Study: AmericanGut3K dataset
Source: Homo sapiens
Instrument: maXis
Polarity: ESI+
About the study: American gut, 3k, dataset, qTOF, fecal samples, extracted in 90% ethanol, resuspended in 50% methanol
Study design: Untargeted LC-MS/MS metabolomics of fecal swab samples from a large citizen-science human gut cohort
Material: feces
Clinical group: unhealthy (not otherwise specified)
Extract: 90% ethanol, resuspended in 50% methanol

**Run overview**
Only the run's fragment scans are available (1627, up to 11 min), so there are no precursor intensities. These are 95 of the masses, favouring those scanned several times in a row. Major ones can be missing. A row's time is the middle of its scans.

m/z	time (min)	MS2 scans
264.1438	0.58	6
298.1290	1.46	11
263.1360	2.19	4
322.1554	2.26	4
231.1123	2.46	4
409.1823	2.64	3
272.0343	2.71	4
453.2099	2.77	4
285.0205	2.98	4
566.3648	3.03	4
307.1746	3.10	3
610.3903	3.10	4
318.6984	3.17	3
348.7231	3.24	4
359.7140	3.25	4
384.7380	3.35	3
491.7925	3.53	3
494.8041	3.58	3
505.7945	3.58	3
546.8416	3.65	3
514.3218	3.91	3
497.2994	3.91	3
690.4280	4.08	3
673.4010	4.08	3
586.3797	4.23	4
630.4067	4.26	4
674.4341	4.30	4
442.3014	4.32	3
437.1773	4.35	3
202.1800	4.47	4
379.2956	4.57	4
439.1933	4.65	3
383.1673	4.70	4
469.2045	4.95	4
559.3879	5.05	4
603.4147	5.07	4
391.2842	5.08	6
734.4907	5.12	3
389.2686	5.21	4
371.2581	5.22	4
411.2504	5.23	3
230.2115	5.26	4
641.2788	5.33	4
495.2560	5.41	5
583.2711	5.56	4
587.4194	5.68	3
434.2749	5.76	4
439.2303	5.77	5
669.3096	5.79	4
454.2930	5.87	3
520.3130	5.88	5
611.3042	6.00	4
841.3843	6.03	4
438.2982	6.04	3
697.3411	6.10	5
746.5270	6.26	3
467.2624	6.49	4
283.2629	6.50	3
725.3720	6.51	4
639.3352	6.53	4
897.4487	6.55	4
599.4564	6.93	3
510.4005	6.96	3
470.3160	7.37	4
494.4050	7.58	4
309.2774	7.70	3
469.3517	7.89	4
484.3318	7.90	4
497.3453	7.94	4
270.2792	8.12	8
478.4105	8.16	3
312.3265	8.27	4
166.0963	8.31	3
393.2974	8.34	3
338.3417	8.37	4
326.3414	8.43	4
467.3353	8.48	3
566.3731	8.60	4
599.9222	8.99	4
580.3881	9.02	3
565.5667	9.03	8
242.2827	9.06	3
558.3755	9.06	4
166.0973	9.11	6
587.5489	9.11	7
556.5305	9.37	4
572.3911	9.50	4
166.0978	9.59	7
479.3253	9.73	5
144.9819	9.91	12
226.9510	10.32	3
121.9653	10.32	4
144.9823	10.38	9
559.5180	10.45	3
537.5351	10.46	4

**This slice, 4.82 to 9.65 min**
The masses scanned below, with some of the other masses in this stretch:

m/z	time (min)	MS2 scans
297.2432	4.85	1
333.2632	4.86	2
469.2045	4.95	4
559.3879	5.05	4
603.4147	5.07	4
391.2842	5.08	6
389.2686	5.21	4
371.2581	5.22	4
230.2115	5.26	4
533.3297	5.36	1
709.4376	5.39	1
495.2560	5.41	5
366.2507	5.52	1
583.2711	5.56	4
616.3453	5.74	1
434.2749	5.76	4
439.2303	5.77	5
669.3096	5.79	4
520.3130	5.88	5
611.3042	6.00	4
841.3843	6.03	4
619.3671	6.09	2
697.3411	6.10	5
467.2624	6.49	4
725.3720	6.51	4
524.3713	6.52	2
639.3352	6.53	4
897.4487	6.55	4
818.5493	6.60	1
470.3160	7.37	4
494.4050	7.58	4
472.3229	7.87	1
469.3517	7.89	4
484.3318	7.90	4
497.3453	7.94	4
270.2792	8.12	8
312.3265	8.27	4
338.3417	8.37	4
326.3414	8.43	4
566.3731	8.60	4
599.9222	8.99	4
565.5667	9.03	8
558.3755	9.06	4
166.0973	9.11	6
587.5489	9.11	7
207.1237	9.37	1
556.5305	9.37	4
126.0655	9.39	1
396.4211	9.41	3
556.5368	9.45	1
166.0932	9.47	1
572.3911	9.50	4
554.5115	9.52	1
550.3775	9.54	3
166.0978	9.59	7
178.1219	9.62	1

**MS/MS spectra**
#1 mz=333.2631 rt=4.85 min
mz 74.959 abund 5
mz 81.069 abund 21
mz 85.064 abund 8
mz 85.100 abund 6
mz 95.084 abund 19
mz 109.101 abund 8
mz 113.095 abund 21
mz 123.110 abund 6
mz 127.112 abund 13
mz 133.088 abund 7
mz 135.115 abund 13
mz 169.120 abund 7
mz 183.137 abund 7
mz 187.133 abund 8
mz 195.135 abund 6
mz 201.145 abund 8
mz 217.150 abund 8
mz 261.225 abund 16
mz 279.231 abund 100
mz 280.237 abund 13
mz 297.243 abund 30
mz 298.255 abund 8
Precursor loses 3 H2O to 279.231. C18H37O5+; most likely C18H36O5 as [M+H]+. No structure assigned. A better scan would help confirm this. Confidence 0.73.

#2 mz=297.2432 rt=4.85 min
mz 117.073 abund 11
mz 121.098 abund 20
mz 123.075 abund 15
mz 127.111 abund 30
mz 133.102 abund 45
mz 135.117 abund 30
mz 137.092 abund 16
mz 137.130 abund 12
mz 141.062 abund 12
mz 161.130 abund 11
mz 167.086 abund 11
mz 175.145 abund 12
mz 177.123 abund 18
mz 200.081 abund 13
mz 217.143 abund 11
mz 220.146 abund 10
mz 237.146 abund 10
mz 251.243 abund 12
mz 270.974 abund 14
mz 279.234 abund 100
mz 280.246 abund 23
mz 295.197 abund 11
Elutes with scan 1, and the two masses fit one molecule, C18H36O5, as [M+H]+ there and [M+H-2H2O]+ here. So this ion is probably C18H33O3+.

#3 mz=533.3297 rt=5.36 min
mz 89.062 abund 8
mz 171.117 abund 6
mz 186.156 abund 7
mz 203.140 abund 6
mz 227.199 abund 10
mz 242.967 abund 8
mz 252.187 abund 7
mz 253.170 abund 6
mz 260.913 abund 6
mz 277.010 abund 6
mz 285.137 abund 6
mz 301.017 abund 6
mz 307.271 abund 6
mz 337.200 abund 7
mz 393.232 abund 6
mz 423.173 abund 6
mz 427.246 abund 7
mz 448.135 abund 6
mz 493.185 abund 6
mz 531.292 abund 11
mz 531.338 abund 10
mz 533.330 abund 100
Tentative composition C27H49O10+. The call may need more than this one scan.

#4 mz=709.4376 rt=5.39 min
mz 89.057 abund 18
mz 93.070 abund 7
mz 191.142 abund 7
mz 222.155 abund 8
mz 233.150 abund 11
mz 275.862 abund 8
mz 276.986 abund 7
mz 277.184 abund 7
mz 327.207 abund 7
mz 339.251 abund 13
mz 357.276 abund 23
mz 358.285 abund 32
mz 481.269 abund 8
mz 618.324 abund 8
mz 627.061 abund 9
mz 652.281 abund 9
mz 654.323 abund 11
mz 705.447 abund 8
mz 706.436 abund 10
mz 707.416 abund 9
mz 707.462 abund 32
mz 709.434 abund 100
Fragments with one fitting formula: 93.070 C7H9+.

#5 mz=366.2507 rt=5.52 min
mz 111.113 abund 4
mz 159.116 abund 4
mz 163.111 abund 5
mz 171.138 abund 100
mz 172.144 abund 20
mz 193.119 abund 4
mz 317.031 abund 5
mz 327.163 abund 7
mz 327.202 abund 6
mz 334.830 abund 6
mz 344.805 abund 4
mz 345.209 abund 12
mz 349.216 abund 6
Ranked ion formulas (unconfirmed): C17H36NO7+ 0.12.

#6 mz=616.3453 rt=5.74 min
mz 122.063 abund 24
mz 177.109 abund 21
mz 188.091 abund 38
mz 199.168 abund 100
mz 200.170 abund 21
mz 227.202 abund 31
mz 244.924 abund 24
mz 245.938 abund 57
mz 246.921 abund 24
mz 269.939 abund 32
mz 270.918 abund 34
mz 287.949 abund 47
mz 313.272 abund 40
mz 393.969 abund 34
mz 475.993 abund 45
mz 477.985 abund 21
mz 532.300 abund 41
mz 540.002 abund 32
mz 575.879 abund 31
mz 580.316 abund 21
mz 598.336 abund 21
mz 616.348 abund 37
Precursor loses H2O to 598.336. Tentative composition C27H55NO12P+.

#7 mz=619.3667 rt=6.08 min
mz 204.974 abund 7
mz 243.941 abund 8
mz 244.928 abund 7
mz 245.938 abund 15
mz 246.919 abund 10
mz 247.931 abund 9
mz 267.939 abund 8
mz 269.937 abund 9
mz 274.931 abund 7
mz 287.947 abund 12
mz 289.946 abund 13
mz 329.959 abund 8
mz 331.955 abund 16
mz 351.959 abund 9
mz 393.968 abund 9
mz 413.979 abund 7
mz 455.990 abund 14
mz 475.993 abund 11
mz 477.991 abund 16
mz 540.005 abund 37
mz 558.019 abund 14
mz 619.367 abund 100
Unassigned.

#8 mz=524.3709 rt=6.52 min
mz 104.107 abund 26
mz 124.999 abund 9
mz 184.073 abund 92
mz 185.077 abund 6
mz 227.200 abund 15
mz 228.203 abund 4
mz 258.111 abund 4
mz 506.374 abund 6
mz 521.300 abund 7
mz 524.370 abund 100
Tentative: LPC 18:0 (C26H54NO7P, [M+H]+). The spectrum gives chain length, not branching or attachment site. Class: lysophosphatidylcholine.

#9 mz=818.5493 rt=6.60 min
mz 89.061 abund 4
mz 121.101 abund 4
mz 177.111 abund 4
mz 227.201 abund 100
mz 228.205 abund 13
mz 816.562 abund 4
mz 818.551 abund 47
C39H80NO16+; most likely C39H76O16 as [M+NH4]+. No structure assigned. Confidence 0.90.

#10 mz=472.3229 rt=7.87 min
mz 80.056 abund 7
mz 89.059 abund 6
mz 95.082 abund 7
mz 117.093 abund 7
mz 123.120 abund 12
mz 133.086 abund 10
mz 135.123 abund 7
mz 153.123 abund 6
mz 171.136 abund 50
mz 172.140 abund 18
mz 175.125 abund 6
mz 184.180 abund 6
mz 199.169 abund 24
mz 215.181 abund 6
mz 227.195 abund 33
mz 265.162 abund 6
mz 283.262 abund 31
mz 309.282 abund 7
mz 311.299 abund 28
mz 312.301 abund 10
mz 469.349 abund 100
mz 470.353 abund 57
Fragments with one fitting formula: 133.086 C6H13O3+, 89.059 C4H9O2+.

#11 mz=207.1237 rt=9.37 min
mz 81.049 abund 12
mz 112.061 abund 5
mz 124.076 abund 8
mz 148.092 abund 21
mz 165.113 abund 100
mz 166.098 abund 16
C10H15N4O+; most likely C10H14N4O as [M+H]+. No structure assigned. Confidence 0.95.

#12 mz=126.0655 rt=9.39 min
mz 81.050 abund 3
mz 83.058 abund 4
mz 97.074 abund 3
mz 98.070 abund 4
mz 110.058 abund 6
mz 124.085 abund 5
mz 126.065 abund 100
Precursor loses CO to 98.070. Tentative composition C5H8N3O+. A better scan would help confirm this.

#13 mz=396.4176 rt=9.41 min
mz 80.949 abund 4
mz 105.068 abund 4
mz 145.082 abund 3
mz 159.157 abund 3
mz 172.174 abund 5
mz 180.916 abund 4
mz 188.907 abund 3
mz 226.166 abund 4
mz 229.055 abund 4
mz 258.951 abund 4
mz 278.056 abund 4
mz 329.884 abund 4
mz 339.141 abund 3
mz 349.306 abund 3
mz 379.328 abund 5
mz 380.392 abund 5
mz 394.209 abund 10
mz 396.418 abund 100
Tentative composition C26H54NO+. A better scan would help confirm this.

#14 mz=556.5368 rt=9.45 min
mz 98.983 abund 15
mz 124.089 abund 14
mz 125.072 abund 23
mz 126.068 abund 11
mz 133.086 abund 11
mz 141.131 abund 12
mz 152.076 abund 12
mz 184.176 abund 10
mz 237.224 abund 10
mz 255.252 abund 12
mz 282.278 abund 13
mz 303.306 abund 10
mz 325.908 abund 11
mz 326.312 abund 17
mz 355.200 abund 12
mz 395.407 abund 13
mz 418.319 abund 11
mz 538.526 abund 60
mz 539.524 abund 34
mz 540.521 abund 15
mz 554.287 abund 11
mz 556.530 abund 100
Precursor loses H2O to 538.526. Fragments with one fitting formula: 125.072 C6H9N2O+.

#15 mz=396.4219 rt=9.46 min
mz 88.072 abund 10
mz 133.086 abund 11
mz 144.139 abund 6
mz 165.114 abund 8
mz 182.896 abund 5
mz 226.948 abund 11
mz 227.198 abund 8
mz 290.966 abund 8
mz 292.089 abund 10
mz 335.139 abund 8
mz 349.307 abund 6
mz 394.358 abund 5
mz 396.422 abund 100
Tentative composition C26H54NO+. A better scan would help confirm this.

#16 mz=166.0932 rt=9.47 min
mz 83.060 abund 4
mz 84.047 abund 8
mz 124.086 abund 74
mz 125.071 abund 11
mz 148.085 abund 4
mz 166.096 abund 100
Fragments with one fitting formula: 83.060 C4H7N2+.

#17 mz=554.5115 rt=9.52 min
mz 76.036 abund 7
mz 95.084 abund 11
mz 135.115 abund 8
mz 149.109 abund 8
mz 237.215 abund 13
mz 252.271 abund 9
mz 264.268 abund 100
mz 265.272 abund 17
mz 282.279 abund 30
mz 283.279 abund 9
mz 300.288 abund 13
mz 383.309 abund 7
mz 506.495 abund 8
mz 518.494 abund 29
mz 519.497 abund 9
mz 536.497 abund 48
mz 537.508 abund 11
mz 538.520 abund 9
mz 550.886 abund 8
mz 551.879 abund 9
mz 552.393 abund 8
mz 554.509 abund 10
Probably Cer 34:1;O3, C34H67NO4, as [M+H]+. Confidence 0.75.

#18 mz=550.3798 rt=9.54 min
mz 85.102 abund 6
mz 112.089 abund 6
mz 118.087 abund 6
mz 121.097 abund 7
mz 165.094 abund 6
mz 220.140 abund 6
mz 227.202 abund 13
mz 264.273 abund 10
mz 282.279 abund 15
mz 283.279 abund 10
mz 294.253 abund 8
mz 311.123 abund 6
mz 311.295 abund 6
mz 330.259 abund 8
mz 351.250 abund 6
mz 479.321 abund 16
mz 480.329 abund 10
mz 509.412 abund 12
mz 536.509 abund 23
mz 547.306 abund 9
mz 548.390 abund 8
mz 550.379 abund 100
Fragments with one fitting formula: 121.097 C4H13N2O2+, 118.087 C5H12NO2+, 85.102 C6H13+.

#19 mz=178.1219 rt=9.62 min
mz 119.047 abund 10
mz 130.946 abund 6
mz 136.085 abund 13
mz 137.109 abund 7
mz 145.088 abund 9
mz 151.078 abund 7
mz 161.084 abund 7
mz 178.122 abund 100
Precursor loses C3H9N to 119.047. Tentative composition C11H16NO+.

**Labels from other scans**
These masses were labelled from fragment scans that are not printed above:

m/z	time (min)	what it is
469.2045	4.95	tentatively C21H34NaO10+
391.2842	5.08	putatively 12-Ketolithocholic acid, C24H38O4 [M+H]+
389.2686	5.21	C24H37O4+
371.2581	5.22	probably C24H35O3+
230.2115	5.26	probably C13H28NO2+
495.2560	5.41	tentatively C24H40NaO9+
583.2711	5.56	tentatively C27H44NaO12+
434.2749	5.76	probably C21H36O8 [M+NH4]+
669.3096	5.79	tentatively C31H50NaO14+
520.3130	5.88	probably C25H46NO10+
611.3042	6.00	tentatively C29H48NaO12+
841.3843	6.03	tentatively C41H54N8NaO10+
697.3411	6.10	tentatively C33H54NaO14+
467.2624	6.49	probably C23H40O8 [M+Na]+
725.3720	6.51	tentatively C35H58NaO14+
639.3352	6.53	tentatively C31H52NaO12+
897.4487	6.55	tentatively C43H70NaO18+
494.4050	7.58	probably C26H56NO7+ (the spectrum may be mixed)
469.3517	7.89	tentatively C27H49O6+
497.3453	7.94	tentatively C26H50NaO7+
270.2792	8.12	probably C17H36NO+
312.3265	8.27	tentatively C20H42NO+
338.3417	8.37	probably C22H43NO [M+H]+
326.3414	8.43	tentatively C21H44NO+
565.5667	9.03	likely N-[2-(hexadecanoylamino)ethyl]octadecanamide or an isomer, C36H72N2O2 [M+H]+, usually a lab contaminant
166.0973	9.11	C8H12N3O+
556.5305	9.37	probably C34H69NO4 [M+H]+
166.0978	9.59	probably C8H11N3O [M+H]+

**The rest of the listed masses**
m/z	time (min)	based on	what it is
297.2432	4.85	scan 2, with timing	probably [M+H-2H2O]+ of the molecule that gives 333.2632 (C18H36O5)
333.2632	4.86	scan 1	probably C18H36O5 [M+H]+
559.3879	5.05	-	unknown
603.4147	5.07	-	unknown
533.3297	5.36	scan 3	tentatively C27H49O10+
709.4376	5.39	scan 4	unknown
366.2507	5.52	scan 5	unknown
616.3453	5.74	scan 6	tentatively C27H55NO12P+
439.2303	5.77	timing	probably [M+Na]+ of the molecule that gives 434.2749 (C21H36O8)
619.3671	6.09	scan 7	unknown
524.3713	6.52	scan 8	tentatively LPC 18:0 or an isomer, C26H54NO7P [M+H]+
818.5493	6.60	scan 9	probably C39H76O16 [M+NH4]+
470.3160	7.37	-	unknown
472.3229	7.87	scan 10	unknown
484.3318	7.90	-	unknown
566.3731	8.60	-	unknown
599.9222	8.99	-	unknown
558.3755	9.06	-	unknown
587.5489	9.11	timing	probably [M+Na]+ of the molecule that gives 565.5667 (likely N-[2-(hexadecanoylamino)ethyl]octadecanamide or an isomer), usually a lab contaminant
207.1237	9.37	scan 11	probably C10H14N4O [M+H]+
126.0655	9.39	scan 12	tentatively C5H8N3O+
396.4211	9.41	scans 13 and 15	tentatively C26H54NO+
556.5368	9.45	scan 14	unknown
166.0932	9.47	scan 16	unknown
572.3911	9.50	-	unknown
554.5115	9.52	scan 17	likely Cer 34:1;O3, C34H67NO4 [M+H]+
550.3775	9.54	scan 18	unknown
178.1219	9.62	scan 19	tentatively C11H16NO+

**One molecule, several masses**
- At 4.86 min, 2 masses probably come from one molecule, C18H36O5: 333.2632 [M+H]+ and 297.2432 [M+H-2H2O]+.
- At 5.76 min, 2 masses probably come from one molecule, C21H36O8: 434.2749 [M+NH4]+ and 439.2303 [M+Na]+.
- At 9.03 min, 2 masses probably come from one molecule, likely N-[2-(hexadecanoylamino)ethyl]octadecanamide or an isomer (C36H72N2O2), usually a lab contaminant: 565.5667 [M+H]+ and 587.5489 [M+Na]+.